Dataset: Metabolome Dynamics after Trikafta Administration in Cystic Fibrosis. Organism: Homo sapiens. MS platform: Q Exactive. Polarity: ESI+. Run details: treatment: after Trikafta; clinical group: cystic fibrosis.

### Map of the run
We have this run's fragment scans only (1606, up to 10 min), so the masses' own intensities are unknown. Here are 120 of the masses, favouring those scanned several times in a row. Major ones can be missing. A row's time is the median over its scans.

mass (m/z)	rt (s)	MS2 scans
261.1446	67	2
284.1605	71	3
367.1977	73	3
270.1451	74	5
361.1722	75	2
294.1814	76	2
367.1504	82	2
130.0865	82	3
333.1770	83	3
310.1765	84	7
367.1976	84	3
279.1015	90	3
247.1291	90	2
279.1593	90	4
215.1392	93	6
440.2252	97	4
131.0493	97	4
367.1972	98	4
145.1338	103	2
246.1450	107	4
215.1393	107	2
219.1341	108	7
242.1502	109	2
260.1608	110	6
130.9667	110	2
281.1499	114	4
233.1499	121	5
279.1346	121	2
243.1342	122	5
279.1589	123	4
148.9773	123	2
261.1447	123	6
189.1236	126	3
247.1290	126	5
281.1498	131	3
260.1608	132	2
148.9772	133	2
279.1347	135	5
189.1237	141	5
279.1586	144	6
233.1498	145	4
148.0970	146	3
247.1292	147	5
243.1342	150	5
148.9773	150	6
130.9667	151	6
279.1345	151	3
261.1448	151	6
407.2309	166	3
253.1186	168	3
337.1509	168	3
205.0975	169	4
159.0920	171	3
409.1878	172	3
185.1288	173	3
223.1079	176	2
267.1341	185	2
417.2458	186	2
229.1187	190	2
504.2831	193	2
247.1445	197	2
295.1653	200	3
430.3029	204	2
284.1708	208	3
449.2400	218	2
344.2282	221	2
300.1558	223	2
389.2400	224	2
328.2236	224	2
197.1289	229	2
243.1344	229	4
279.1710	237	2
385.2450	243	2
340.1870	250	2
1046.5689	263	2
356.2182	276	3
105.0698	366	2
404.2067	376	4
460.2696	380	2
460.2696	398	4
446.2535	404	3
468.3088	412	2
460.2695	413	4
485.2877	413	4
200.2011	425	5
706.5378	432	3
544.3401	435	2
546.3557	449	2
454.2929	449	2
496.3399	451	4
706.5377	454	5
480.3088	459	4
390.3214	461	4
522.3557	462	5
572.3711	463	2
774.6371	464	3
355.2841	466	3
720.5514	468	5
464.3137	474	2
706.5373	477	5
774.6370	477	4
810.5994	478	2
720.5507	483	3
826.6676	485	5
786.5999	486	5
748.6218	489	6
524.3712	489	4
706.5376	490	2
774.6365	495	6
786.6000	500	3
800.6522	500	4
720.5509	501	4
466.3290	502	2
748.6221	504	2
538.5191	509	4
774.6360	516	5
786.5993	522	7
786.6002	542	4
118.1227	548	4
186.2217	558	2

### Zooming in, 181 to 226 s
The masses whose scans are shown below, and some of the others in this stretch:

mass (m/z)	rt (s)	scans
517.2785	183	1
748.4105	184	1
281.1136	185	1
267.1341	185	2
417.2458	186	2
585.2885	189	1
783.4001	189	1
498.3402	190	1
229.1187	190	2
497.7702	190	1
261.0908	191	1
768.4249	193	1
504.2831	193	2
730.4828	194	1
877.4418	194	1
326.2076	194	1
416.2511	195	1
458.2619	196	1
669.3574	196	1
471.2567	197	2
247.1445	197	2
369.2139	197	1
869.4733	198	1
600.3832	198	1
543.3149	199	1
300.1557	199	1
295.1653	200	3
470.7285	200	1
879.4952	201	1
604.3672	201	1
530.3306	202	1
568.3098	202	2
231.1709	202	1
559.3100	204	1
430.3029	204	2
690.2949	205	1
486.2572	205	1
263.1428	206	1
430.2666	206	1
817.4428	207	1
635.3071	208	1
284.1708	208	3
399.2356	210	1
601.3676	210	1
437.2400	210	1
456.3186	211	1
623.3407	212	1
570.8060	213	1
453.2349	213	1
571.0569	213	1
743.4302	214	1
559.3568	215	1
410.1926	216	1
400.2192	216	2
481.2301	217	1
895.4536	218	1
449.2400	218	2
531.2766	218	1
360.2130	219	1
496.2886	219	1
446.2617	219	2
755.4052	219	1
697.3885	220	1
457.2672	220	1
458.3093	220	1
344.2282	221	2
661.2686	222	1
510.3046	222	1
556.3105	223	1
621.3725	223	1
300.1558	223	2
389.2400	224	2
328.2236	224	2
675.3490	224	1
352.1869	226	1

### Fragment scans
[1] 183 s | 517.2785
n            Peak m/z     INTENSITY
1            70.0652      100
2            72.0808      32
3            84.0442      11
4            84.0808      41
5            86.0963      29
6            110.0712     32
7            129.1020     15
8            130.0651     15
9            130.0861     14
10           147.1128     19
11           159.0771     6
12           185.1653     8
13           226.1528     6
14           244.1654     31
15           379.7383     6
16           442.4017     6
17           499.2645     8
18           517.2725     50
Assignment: Small ions: 147.1128 C6H15N2O2+, 130.0861 C6H12NO2+, 130.0651 C9H8N+, 110.0712 C5H8N3+, 86.0963 C5H12N+, 84.0808 C5H10N+, 84.0442 C4H6NO+, 72.0808 C4H10N+, 70.0652 C4H8N+. Commonly read as 130.0651 (indole methylene), 110.0712 (histidine immonium), 86.0963 (leucine or isoleucine immonium), though other structures fit. No confident formula. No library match.

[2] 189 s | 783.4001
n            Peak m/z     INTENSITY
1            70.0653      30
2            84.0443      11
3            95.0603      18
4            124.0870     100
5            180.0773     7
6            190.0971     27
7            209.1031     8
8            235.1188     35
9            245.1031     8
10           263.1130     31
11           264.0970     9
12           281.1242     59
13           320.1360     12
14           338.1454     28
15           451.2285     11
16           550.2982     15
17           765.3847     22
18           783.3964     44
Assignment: Tentative composition C33H55N10O12+.
Annotated peaks: 783.3964 C33H55N10O12+ (precursor) | 264.0970 C12H14N3O4+ | 235.1188 C11H15N4O2+ | 209.1031 C9H13N4O2+ | 190.0971 C10H12N3O+ | 180.0773 C8H10N3O2+ | 124.0870 C6H10N3+ | 95.0603 C5H7N2+ | 84.0443 C4H6NO+ | 70.0653 C4H8N+

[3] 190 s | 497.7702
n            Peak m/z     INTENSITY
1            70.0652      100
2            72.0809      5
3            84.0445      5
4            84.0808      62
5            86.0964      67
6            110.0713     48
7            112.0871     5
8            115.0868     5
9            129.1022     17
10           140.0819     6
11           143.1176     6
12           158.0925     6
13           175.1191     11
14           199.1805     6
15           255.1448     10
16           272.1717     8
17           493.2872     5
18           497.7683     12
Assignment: Small ions: 158.0925 C6H12N3O2+, 140.0819 C6H10N3O+, 129.1022 C6H13N2O+, 112.0871 C5H10N3+, 110.0713 C5H8N3+, 86.0964 C5H12N+, 84.0808 C5H10N+, 84.0445 C4H6NO+, 72.0809 C4H10N+, 70.0652 C4H8N+. Commonly read as 110.0713 (histidine immonium), 86.0964 (leucine or isoleucine immonium), 84.0808 (lysine or pipecolate immonium), though other structures fit. No confident formula. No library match.

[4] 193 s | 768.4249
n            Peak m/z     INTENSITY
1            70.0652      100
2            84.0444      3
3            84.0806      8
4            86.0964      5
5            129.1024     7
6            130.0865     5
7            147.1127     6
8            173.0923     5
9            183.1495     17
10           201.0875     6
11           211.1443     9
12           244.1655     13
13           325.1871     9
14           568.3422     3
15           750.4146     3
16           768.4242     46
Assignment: [M+H]+ of C34H57N9O11; a weak lead is CC(C)CC(NC(=O)C1CCCN1C(=O)C(C)NC(=O)C(N)CCC(=O)O)C(=O)NC(CC(N)=O)C(=O)N1CCCC1C(=O)NC(CCCCN)C(=O)O or something close to it. Likely class: Polypeptides.
Possible structures for C34H57N9O11 [M+H]+ (probability): CC(C)CC(NC(=O)C1CCCN1C(=O)C(C)NC(=O)C(N)CCC(=O)O)C(=O)NC(CC(N)=O)C(=O)N1CCCC1C(=O)NC(CCCCN)C(=O)O 0.21 | not listed 0.79
Annotated peaks: 768.4242 C34H58N9O11+ (precursor) | 244.1655 C11H22N3O3+ | 211.1443 C11H19N2O2+ | 183.1495 C10H19N2O+ | 173.0923 C7H13N2O3+ | 147.1127 C6H15N2O2+ | 130.0865 C6H12NO2+ | 129.1024 C6H13N2O+ | 86.0964 C5H12N+ | 84.0806 C5H10N+ | 70.0652 C4H8N+

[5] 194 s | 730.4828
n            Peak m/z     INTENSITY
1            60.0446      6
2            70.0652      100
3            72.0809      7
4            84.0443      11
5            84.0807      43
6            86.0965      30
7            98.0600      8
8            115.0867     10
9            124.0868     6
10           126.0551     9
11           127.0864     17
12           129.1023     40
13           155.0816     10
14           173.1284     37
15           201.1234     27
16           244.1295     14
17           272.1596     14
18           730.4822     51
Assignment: Small ions: 173.1284 C8H17N2O2+, 155.0816 C7H11N2O2+, 129.1023 C6H13N2O+, 127.0864 C6H11N2O+, 126.0551 C6H8NO2+, 124.0868 C6H10N3+, 115.0867 C5H11N2O+, 98.0600 C5H8NO+, 86.0965 C5H12N+, 84.0807 C5H10N+, 84.0443 C4H6NO+, 72.0809 C4H10N+, 70.0652 C4H8N+, 60.0446 C2H6NO+. Commonly read as 86.0965 (leucine or isoleucine immonium), 84.0807 (lysine or pipecolate immonium), 70.0652 (proline immonium), though other structures fit. No confident formula. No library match.

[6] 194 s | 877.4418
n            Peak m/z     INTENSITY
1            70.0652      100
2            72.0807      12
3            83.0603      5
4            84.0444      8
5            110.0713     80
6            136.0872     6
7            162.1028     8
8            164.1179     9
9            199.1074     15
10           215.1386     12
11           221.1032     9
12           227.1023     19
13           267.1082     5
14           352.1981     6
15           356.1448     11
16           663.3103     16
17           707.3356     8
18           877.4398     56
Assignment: Small ions: 164.1179 C9H14N3+, 162.1028 C9H12N3+, 110.0713 C5H8N3+, 84.0444 C4H6NO+, 72.0807 C4H10N+, 70.0652 C4H8N+. Commonly read as 110.0713 (histidine immonium), 70.0652 (proline immonium), though other structures fit. No confident formula. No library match.

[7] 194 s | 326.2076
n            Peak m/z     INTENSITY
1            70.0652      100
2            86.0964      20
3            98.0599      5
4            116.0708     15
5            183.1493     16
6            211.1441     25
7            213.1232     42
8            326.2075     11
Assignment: [M+H]+ of C16H27N3O4; a weak lead is Ile-Pro-Pro, CCC(C)C(N)C(=O)N1CCCC1C(=O)N1CCCC1C(=O)O or something close to it. Likely class: Polypeptides.
Annotated peaks: 326.2075 C16H28N3O4+ (precursor) | 213.1232 C10H17N2O3+ | 211.1441 C11H19N2O2+ | 183.1493 C10H19N2O+ | 116.0708 C5H10NO2+ | 98.0599 C5H8NO+ | 86.0964 C5H12N+ | 70.0652 C4H8N+

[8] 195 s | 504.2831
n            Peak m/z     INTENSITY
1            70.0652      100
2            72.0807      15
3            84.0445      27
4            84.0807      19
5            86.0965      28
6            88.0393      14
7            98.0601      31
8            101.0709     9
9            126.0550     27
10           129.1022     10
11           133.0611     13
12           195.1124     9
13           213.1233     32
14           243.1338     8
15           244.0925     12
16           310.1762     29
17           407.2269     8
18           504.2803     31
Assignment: Likely O=C(O)C1CCCN1C(=O)C1CCCN1C(=O)C1CCCN1C(=O)C1CCCN1C(=O)C1CCCN1 or a close isomer (C25H37N5O6, [M+H]+).
Annotated peaks: 504.2803 C25H38N5O6+ (precursor) | 310.1762 C15H24N3O4+ | 244.0925 C9H14N3O5+ | 243.1338 C11H19N2O4+ | 213.1233 C10H17N2O3+ | 195.1124 C10H15N2O2+ | 133.0611 C4H9N2O3+ | 129.1022 C6H13N2O+ | 126.0550 C6H8NO2+ | 101.0709 C4H9N2O+ | 98.0601 C5H8NO+ | 88.0393 C3H6NO2+ | 86.0965 C5H12N+ | 84.0807 C5H10N+ | 84.0445 C4H6NO+ | 72.0807 C4H10N+ | 70.0652 C4H8N+

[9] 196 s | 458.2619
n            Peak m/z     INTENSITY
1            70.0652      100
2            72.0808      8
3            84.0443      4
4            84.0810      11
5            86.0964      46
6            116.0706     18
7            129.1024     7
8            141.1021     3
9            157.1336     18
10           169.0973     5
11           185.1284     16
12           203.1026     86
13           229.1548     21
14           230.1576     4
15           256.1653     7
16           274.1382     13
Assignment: [M+H]+ of C20H35N5O7; a weak lead is CC(C)CC(NC(=O)C(C)NC(=O)C1CCCN1C(=O)C(N)CO)C(=O)NC(C)C(=O)O or something close to it. Likely class: Polypeptides.
Annotated peaks: 256.1653 C12H22N3O3+ | 229.1548 C11H21N2O3+ | 203.1026 C8H15N2O4+ | 185.1284 C9H17N2O2+ | 169.0973 C8H13N2O2+ | 157.1336 C8H17N2O+ | 129.1024 C6H13N2O+ | 116.0706 C5H10NO2+ | 86.0964 C5H12N+ | 84.0810 C5H10N+ | 84.0443 C4H6NO+ | 72.0808 C4H10N+ | 70.0652 C4H8N+

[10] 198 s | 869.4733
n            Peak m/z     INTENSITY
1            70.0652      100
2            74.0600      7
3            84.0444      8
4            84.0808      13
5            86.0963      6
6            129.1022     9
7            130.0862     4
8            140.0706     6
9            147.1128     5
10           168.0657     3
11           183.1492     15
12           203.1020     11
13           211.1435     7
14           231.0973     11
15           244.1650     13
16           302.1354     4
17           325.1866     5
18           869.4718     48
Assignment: [M+H]+ of C38H64N10O13; a weak lead is CC(C)CC(NC(=O)C1CCCN1C(=O)C(C)NC(=O)C(CCC(=O)O)NC(=O)C(N)C(C)O)C(=O)NC(CC(N)=O)C(=O)N1CCCC1C(=O)NC(CCCCN)C(=O)O or something close to it. Likely class: Polypeptides.
Possible structures for C38H64N10O13 [M+H]+ (probability): CC(C)CC(NC(=O)C1CCCN1C(=O)C(C)NC(=O)C(CCC(=O)O)NC(=O)C(N)C(C)O)C(=O)NC(CC(N)=O)C(=O)N1CCCC1C(=O)NC(CCCCN)C(=O)O 0.35 | CCC(C)C(NC(=O)C1CCCN1C(=O)C(C)NC(=O)C(CCC(=O)O)NC(=O)C(N)C(C)O)C(=O)NC(CC(N)=O)C(=O)N1CCCC1C(=O)NC(CCCCN)C(=O)O (in silico) 0.03 | not listed 0.62
Annotated peaks: 869.4718 C38H65N10O13+ (precursor) | 244.1650 C11H22N3O3+ | 231.0973 C9H15N2O5+ | 211.1435 C11H19N2O2+ | 203.1020 C8H15N2O4+ | 183.1492 C10H19N2O+ | 147.1128 C6H15N2O2+ | 140.0706 C7H10NO2+ | 129.1022 C6H13N2O+ | 86.0963 C5H12N+ | 84.0808 C5H10N+ | 84.0444 C4H6NO+ | 74.0600 C3H8NO+ | 70.0652 C4H8N+

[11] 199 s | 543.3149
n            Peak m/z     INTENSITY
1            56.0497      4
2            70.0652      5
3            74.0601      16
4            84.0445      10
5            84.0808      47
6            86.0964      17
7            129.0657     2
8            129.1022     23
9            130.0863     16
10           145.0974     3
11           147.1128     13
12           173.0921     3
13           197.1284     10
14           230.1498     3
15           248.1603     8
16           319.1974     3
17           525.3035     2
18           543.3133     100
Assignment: Likely formula C24H42N6O8 ([M+H]+, ion C24H43N6O8+).
Possible structures for C24H42N6O8 [M+H]+ (probability): CC(C)CC(NC(=O)C1CCC(=O)N1)C(=O)NC(C)C(=O)NC(C(=O)NC(CCCCN)C(=O)O)C(C)O (in silico) 0.11 | not listed 0.89
Annotated peaks: 543.3133 C24H43N6O8+ (precursor) | 525.3035 C24H41N6O7+ loss of H2O | 319.1974 C13H27N4O5+ | 248.1603 C10H22N3O4+ | 230.1498 C10H20N3O3+ | 197.1284 C10H17N2O2+ | 173.0921 C7H13N2O3+ | 147.1128 C6H15N2O2+ | 145.0974 C6H13N2O2+ | 130.0863 C6H12NO2+ | 129.1022 C6H13N2O+ | 129.0657 C5H9N2O2+ | 86.0964 C5H12N+ | 84.0808 C5H10N+ | 84.0445 C4H6NO+ | 74.0601 C3H8NO+ | 70.0652 C4H8N+ | 56.0497 C3H6N+

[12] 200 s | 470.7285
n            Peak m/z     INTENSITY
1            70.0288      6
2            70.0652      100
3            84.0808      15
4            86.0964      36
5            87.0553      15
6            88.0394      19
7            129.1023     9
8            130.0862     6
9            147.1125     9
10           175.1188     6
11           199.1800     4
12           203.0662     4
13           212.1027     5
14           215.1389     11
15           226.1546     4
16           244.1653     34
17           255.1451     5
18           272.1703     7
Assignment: Small ions: 147.1125 C6H15N2O2+, 130.0862 C6H12NO2+, 129.1023 C6H13N2O+, 88.0394 C3H6NO2+, 87.0553 C3H7N2O+, 86.0964 C5H12N+, 84.0808 C5H10N+, 70.0652 C4H8N+, 70.0288 C3H4NO+. Commonly read as 86.0964 (leucine or isoleucine immonium), 84.0808 (lysine or pipecolate immonium), 70.0652 (proline immonium), though other structures fit. No confident formula. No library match.

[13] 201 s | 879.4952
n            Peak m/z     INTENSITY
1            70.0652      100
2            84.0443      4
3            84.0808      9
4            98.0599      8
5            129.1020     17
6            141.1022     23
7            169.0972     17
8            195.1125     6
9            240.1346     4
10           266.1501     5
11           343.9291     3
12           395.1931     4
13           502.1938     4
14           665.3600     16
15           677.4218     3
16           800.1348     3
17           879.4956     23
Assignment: Tentative composition C40H67N10O12+.
Annotated peaks: 879.4956 C40H67N10O12+ (precursor) | 266.1501 C13H20N3O3+ | 195.1125 C10H15N2O2+ | 169.0972 C8H13N2O2+ | 141.1022 C7H13N2O+ | 129.1020 C6H13N2O+ | 98.0599 C5H8NO+ | 84.0808 C5H10N+ | 70.0652 C4H8N+

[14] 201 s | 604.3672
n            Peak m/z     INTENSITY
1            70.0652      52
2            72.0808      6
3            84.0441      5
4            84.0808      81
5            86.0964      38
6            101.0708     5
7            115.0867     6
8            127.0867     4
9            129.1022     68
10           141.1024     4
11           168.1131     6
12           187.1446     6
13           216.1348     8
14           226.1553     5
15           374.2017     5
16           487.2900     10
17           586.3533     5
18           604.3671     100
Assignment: Likely formula C26H49N7O9 ([M+H]+, ion C26H50N7O9+).
Annotated peaks: 604.3671 C26H50N7O9+ (precursor) | 586.3533 C26H48N7O8+ loss of H2O | 374.2017 C15H28N5O6+ | 226.1553 C11H20N3O2+ | 216.1348 C9H18N3O3+ | 187.1446 C9H19N2O2+ | 168.1131 C8H14N3O+ | 141.1024 C7H13N2O+ | 129.1022 C6H13N2O+ | 127.0867 C6H11N2O+ | 115.0867 C5H11N2O+ | 101.0708 C4H9N2O+ | 86.0964 C5H12N+ | 84.0808 C5H10N+ | 84.0441 C4H6NO+ | 72.0808 C4H10N+ | 70.0652 C4H8N+

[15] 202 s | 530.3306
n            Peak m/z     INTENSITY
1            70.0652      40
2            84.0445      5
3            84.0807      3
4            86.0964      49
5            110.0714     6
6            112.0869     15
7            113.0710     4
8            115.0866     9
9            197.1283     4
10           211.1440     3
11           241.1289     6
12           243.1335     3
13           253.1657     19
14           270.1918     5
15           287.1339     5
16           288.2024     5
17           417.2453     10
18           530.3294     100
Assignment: Likely formula C23H43N7O7 ([M+H]+, ion C23H44N7O7+). This scan alone may not settle the call.
Annotated peaks: 530.3294 C23H44N7O7+ (precursor) | 417.2453 C17H33N6O6+ | 288.2024 C12H26N5O3+ | 270.1918 C12H24N5O2+ | 243.1335 C11H19N2O4+ | 211.1440 C11H19N2O2+ | 197.1283 C10H17N2O2+ | 115.0866 C5H11N2O+ | 113.0710 C5H9N2O+ | 112.0869 C5H10N3+ | 110.0714 C5H8N3+ | 86.0964 C5H12N+ | 84.0807 C5H10N+ | 84.0445 C4H6NO+ | 70.0652 C4H8N+

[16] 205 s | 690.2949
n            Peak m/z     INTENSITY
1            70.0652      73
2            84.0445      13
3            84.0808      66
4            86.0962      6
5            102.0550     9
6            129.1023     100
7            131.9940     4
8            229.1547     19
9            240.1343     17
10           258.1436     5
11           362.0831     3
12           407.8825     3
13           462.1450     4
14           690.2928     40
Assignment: Small ions: 129.1023 C6H13N2O+, 102.0550 C4H8NO2+, 86.0962 C5H12N+, 84.0808 C5H10N+, 84.0445 C4H6NO+, 70.0652 C4H8N+. Commonly read as 84.0808 (lysine or pipecolate immonium), 70.0652 (proline immonium), though other structures fit. Tentative formulas, best first: C26H48N3O18+, score 0.10. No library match.

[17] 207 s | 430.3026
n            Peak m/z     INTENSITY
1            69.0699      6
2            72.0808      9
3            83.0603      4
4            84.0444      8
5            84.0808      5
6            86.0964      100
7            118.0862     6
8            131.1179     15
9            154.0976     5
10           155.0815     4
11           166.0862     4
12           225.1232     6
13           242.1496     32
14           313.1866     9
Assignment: Likely formula C20H39N5O5 ([M+H]+, ion C20H40N5O5+). This scan alone may not settle the call.
Annotated peaks: 313.1866 C14H25N4O4+ | 242.1496 C11H20N3O3+ | 225.1232 C11H17N2O3+ | 155.0815 C7H11N2O2+ | 154.0976 C7H12N3O+ | 131.1179 C6H15N2O+ | 118.0862 C5H12NO2+ | 86.0964 C5H12N+ | 84.0808 C5H10N+ | 84.0444 C4H6NO+ | 83.0603 C4H7N2+ | 72.0808 C4H10N+ | 69.0699 C5H9+

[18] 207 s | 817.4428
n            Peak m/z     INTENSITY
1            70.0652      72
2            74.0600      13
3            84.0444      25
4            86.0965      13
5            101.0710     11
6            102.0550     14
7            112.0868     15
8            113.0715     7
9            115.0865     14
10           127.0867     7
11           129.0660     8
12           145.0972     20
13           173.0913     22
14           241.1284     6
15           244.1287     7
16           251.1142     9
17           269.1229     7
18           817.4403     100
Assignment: Tentative composition C34H61N10O13+. Likely class: Carboxylic acids and derivatives.
Annotated peaks: 817.4403 C34H61N10O13+ (precursor) | 251.1142 C11H15N4O3+ | 244.1287 C10H18N3O4+ | 173.0913 C7H13N2O3+ | 145.0972 C6H13N2O2+ | 129.0660 C5H9N2O2+ | 127.0867 C6H11N2O+ | 115.0865 C5H11N2O+ | 113.0715 C5H9N2O+ | 112.0868 C5H10N3+ | 102.0550 C4H8NO2+ | 101.0710 C4H9N2O+ | 86.0965 C5H12N+ | 84.0444 C4H6NO+ | 74.0600 C3H8NO+ | 70.0652 C4H8N+

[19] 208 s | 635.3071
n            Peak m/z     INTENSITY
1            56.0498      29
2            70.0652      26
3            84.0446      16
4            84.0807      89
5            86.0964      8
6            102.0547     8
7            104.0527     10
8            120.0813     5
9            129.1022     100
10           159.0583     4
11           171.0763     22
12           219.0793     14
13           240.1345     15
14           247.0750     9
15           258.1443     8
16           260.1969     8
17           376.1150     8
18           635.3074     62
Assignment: Likely formula C29H42N6O10 ([M+H]+, ion C29H43N6O10+). This scan alone may not settle the call.
Possible structures for C29H42N6O10 [M+H]+ (probability): CC(C)C(NC(=O)C1CCCN1C(=O)C(CCC(=O)O)NC(=O)C(CCC(N)=O)NC(=O)C(N)Cc1ccc(O)cc1)C(=O)O (in silico) 0.16 | not listed 0.84
Annotated peaks: 635.3074 C29H43N6O10+ (precursor) | 376.1150 C17H18N3O7+ | 260.1969 C12H26N3O3+ | 258.1443 C11H20N3O4+ | 247.0750 C17H11O2+ | 240.1345 C11H18N3O3+ | 219.0793 C14H9N3+• | 171.0763 C7H11N2O3+ | 129.1022 C6H13N2O+ | 120.0813 C8H10N+ | 102.0547 C4H8NO2+ | 86.0964 C5H12N+ | 84.0807 C5H10N+ | 84.0446 C4H6NO+ | 70.0652 C4H8N+ | 56.0498 C3H6N+

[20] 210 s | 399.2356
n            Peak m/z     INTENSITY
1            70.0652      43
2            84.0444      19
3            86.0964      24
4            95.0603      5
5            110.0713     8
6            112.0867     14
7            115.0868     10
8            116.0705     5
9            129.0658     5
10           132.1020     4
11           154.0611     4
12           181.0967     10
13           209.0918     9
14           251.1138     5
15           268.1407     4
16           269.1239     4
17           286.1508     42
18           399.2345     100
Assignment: Likely magnesium adduct ion: MgC18H35N2O6+.

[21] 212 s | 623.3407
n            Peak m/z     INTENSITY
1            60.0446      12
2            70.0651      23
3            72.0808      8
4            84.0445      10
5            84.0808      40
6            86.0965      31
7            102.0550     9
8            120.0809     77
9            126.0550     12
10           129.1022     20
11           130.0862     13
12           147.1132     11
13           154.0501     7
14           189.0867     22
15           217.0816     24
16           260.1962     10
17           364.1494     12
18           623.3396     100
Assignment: Tentative composition C29H47N6O9+.
Possible structures for C29H46N6O9 [M+H]+ (probability): CCC(C)C(NC(=O)C(CCC(=O)O)NC(=O)C(CO)NC(=O)C(N)Cc1ccccc1)C(=O)NC(CCCCN)C(=O)O (in silico) 0.06 | CC(C)CC(NC(=O)C(N)Cc1ccccc1)C(=O)NCC(=O)NC(C(=O)NC(C(=O)NC(CO)C(=O)O)C(C)O)C(C)C 0.05 | not listed 0.89
Annotated peaks: 623.3396 C29H47N6O9+ (precursor) | 364.1494 C17H22N3O6+ | 260.1962 C12H26N3O3+ | 217.0816 C8H13N2O5+ | 189.0867 C7H13N2O4+ | 154.0501 C7H8NO3+ | 147.1132 C6H15N2O2+ | 130.0862 C6H12NO2+ | 129.1022 C6H13N2O+ | 126.0550 C6H8NO2+ | 120.0809 C8H10N+ | 102.0550 C4H8NO2+ | 86.0965 C5H12N+ | 84.0808 C5H10N+ | 84.0445 C4H6NO+ | 72.0808 C4H10N+ | 70.0651 C4H8N+ | 60.0446 C2H6NO+

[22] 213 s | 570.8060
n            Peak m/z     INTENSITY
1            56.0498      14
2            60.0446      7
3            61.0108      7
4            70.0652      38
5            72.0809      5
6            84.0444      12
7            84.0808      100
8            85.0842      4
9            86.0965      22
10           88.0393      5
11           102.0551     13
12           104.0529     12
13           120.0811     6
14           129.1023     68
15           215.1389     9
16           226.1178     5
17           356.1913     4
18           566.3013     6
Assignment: Small ions: 129.1023 C6H13N2O+, 120.0811 C8H10N+, 102.0551 C4H8NO2+, 88.0393 C3H6NO2+, 86.0965 C5H12N+, 84.0808 C5H10N+, 84.0444 C4H6NO+, 70.0652 C4H8N+, 60.0446 C2H6NO+, 56.0498 C3H6N+. Commonly read as 86.0965 (leucine or isoleucine immonium), 84.0808 (lysine or pipecolate immonium), 70.0652 (proline immonium), though other structures fit. No confident formula. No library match.

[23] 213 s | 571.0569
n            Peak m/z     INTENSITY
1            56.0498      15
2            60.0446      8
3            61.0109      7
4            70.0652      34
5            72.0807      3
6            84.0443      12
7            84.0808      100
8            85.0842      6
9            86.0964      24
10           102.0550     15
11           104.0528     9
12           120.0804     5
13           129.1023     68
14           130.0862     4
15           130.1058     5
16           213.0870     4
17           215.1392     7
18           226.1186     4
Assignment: Small ions: 129.1023 C6H13N2O+, 120.0804 C8H10N+, 102.0550 C4H8NO2+, 86.0964 C5H12N+, 84.0808 C5H10N+, 84.0443 C4H6NO+, 70.0652 C4H8N+, 60.0446 C2H6NO+, 56.0498 C3H6N+. Commonly read as 86.0964 (leucine or isoleucine immonium), 84.0808 (lysine or pipecolate immonium), 70.0652 (proline immonium), though other structures fit. No confident formula. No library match.

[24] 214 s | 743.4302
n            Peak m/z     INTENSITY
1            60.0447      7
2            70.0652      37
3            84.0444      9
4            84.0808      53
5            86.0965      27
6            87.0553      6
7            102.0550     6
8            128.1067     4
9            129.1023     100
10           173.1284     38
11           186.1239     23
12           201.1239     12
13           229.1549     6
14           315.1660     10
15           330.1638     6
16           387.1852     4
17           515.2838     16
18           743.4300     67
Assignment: Small ions: 173.1284 C8H17N2O2+, 129.1023 C6H13N2O+, 102.0550 C4H8NO2+, 87.0553 C3H7N2O+, 86.0965 C5H12N+, 84.0808 C5H10N+, 84.0444 C4H6NO+, 70.0652 C4H8N+, 60.0447 C2H6NO+. Commonly read as 86.0965 (leucine or isoleucine immonium), 84.0808 (lysine or pipecolate immonium), 70.0652 (proline immonium), though other structures fit. No confident formula. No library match.

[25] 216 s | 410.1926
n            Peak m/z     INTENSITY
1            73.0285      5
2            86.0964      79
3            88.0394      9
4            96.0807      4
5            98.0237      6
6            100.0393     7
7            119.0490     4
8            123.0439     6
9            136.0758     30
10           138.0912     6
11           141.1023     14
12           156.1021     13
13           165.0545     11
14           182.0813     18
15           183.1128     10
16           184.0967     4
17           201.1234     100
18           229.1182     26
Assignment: [M+H]+ of C19H27N3O7; a weak lead is Asp-Ile-Tyr, CCC(C)C(NC(=O)C(N)CC(=O)O)C(=O)NC(Cc1ccc(O)cc1)C(=O)O or something close to it. Likely class: Polypeptides.
Possible structures for C19H27N3O7 [M+H]+ (probability): Asp-Ile-Tyr, CCC(C)C(NC(=O)C(N)CC(=O)O)C(=O)NC(Cc1ccc(O)cc1)C(=O)O 0.32 | Asp-Leu-Tyr, CC(C)CC(NC(=O)C(N)CC(=O)O)C(=O)NC(Cc1ccc(O)cc1)C(=O)O 0.08 | not listed 0.60
Annotated peaks: 229.1182 C10H17N2O4+ | 201.1234 C9H17N2O3+ | 184.0967 C9H14NO3+ | 183.1128 C9H15N2O2+ | 182.0813 C9H12NO3+ | 165.0545 C9H9O3+ | 156.1021 C8H14NO2+ | 141.1023 C7H13N2O+ | 138.0912 C8H12NO+ | 136.0758 C8H10NO+ | 123.0439 C7H7O2+ | 119.0490 C8H7O+ | 100.0393 C4H6NO2+ | 98.0237 C4H4NO2+ | 88.0394 C3H6NO2+ | 86.0964 C5H12N+ | 73.0285 C3H5O2+

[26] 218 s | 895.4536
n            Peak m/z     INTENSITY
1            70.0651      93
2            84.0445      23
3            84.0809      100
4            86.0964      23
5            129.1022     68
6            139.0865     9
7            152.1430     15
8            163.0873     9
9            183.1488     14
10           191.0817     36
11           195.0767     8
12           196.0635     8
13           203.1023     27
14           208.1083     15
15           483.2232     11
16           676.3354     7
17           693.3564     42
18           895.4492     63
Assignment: Likely formula C39H62N10O14 ([M+H]+, ion C39H63N10O14+).
Annotated peaks: 895.4492 C39H63N10O14+ (precursor) | 208.1083 C10H14N3O2+ | 203.1023 C8H15N2O4+ | 195.0767 C9H11N2O3+ | 191.0817 C10H11N2O2+ | 183.1488 C10H19N2O+ | 163.0873 C9H11N2O+ | 152.1430 C10H18N+ | 139.0865 C7H11N2O+ | 129.1022 C6H13N2O+ | 86.0964 C5H12N+ | 84.0809 C5H10N+ | 84.0445 C4H6NO+ | 70.0651 C4H8N+

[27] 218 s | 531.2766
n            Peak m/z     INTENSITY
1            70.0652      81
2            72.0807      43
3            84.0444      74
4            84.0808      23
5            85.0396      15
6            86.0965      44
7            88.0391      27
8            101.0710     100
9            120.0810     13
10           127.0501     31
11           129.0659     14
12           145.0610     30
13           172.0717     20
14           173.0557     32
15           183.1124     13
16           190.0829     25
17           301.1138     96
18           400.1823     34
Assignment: Tentative composition C22H39N6O9+. This spectrum alone may not be enough to confirm it.
Annotated peaks: 400.1823 C16H26N5O7+ | 301.1138 C11H17N4O6+ | 190.0829 C6H12N3O4+ | 183.1124 C9H15N2O2+ | 173.0557 C6H9N2O4+ | 172.0717 C6H10N3O3+ | 145.0610 C5H9N2O3+ | 129.0659 C5H9N2O2+ | 127.0501 C5H7N2O2+ | 120.0810 C8H10N+ | 101.0710 C4H9N2O+ | 88.0391 C3H6NO2+ | 86.0965 C5H12N+ | 85.0396 C3H5N2O+ | 84.0808 C5H10N+ | 84.0444 C4H6NO+ | 72.0807 C4H10N+ | 70.0652 C4H8N+

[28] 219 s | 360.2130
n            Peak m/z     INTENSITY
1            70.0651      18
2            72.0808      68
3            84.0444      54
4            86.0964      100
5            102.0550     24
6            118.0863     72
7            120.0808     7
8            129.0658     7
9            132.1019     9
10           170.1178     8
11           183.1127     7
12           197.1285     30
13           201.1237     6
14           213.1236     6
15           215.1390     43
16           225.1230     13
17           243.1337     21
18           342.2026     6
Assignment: [M+H]+ of C16H29N3O6; a weak lead is Glu-Ile-Val, CCC(C)C(NC(=O)C(N)CCC(=O)O)C(=O)NC(C(=O)O)C(C)C or something close to it. Likely class: Polypeptides.
Possible structures for C16H29N3O6 [M+H]+ (probability): Glu-Ile-Val, CCC(C)C(NC(=O)C(N)CCC(=O)O)C(=O)NC(C(=O)O)C(C)C 0.34 | Glu-Leu-Val, CC(C)CC(NC(=O)C(N)CCC(=O)O)C(=O)NC(C(=O)O)C(C)C 0.09 | not listed 0.57
Annotated peaks: 342.2026 C16H28N3O5+ loss of H2O | 243.1337 C11H19N2O4+ | 225.1230 C11H17N2O3+ | 215.1390 C10H19N2O3+ | 213.1236 C10H17N2O3+ | 201.1237 C9H17N2O3+ | 197.1285 C10H17N2O2+ | 183.1127 C9H15N2O2+ | 170.1178 C9H16NO2+ | 132.1019 C6H14NO2+ | 129.0658 C5H9N2O2+ | 120.0808 C8H10N+ | 118.0863 C5H12NO2+ | 102.0550 C4H8NO2+ | 86.0964 C5H12N+ | 84.0444 C4H6NO+ | 72.0808 C4H10N+ | 70.0651 C4H8N+

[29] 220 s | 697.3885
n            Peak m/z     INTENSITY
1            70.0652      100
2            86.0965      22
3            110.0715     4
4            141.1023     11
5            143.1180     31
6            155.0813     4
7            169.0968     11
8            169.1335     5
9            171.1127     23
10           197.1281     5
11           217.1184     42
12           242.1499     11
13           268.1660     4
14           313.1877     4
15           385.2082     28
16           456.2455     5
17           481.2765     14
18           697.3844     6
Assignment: Small ions: 171.1127 C8H15N2O2+, 143.1180 C7H15N2O+, 141.1023 C7H13N2O+, 86.0965 C5H12N+, 70.0652 C4H8N+. Commonly read as 86.0965 (leucine or isoleucine immonium), 70.0652 (proline immonium), though other structures fit. No confident formula. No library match.

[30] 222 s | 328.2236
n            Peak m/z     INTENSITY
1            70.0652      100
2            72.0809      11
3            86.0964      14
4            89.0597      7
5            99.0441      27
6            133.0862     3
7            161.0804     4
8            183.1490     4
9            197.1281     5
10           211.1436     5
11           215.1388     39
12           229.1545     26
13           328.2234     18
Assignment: Likely formula C16H29N3O4 ([M+H]+, ion C16H30N3O4+).
Possible structures for C16H29N3O4 [M+H]+ (probability): Ile-Pro-Val, CCC(C)C(N)C(=O)N1CCCC1C(=O)NC(C(=O)O)C(C)C 0.13 | not listed 0.87
Annotated peaks: 328.2234 C16H30N3O4+ (precursor) | 229.1545 C11H21N2O3+ loss of C5H9NO | 215.1388 C10H19N2O3+ | 211.1436 C11H19N2O2+ | 197.1281 C10H17N2O2+ | 99.0441 C5H7O2+ | 86.0964 C5H12N+ | 72.0809 C4H10N+ | 70.0652 C4H8N+

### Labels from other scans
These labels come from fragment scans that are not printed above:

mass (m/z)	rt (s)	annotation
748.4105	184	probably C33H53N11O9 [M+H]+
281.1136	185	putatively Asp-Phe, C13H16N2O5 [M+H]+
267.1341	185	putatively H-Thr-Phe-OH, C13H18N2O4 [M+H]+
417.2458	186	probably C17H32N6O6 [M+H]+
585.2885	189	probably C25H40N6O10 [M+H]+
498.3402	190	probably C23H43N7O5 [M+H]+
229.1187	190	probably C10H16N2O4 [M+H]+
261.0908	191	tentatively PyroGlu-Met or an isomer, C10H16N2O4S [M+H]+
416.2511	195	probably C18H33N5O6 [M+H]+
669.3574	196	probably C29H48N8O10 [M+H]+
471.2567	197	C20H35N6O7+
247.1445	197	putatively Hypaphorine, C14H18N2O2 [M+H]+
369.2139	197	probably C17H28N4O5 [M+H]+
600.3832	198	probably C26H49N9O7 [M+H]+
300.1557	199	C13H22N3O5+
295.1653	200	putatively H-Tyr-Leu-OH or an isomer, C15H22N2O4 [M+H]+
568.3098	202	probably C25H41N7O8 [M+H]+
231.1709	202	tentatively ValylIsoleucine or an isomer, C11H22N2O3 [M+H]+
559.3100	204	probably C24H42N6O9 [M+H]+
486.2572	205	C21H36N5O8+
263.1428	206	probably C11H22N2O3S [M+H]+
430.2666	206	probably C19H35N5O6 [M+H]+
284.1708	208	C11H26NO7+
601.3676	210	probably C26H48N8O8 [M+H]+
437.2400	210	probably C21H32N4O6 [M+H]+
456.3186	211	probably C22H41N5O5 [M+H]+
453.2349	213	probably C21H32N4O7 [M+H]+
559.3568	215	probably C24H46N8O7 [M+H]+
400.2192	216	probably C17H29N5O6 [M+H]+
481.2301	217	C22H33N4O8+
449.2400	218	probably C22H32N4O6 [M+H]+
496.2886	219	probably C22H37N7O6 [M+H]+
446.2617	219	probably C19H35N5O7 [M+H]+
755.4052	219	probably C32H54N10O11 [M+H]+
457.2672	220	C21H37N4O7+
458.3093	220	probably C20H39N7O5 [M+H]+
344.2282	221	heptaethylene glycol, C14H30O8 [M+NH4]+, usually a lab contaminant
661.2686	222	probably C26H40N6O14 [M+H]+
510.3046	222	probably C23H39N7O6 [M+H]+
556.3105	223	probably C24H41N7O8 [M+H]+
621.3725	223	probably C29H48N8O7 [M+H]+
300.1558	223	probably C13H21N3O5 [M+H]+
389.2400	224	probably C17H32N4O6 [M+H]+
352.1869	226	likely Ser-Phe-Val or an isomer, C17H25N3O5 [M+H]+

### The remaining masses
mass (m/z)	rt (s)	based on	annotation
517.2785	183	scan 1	unknown
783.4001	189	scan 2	tentatively C33H55N10O12+
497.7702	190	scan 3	unknown
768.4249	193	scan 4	tentatively CC(C)CC(NC(=O)C1CCCN1C(=O)C(C)NC(=O)C(N)CCC(=O)O)C(=O)NC(CC(N)=O)C(=O)N1CCCC1C(=O)NC(CCCCN)C(=O)O or an isomer, C34H57N9O11 [M+H]+
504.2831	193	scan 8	likely O=C(O)C1CCCN1C(=O)C1CCCN1C(=O)C1CCCN1C(=O)C1CCCN1C(=O)C1CCCN1 or an isomer, C25H37N5O6 [M+H]+
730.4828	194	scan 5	unknown
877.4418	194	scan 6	unknown
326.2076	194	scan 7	tentatively Ile-Pro-Pro or an isomer, C16H27N3O4 [M+H]+
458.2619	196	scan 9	tentatively CC(C)CC(NC(=O)C(C)NC(=O)C1CCCN1C(=O)C(N)CO)C(=O)NC(C)C(=O)O or an isomer, C20H35N5O7 [M+H]+
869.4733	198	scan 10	tentatively CC(C)CC(NC(=O)C1CCCN1C(=O)C(C)NC(=O)C(CCC(=O)O)NC(=O)C(N)C(C)O)C(=O)NC(CC(N)=O)C(=O)N1CCCC1C(=O)NC(CCCCN)C(=O)O or an isomer, C38H64N10O13 [M+H]+
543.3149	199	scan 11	probably C24H42N6O8 [M+H]+
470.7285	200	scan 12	unknown
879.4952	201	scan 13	tentatively C40H67N10O12+
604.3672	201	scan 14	probably C26H49N7O9 [M+H]+
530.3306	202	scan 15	probably C23H43N7O7 [M+H]+
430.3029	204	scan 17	probably C20H39N5O5 [M+H]+
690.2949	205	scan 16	unknown
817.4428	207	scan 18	tentatively C34H61N10O13+
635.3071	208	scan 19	probably C29H42N6O10 [M+H]+
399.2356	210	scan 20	probably a magnesium adduct ion
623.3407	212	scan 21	tentatively C29H47N6O9+
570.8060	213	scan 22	unknown
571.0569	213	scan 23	unknown
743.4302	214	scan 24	unknown
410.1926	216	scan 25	tentatively Asp-Ile-Tyr or an isomer, C19H27N3O7 [M+H]+
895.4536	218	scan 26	probably C39H62N10O14 [M+H]+
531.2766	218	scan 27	tentatively C22H39N6O9+
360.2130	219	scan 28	tentatively Glu-Ile-Val or an isomer, C16H29N3O6 [M+H]+
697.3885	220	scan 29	unknown
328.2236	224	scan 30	probably C16H29N3O4 [M+H]+
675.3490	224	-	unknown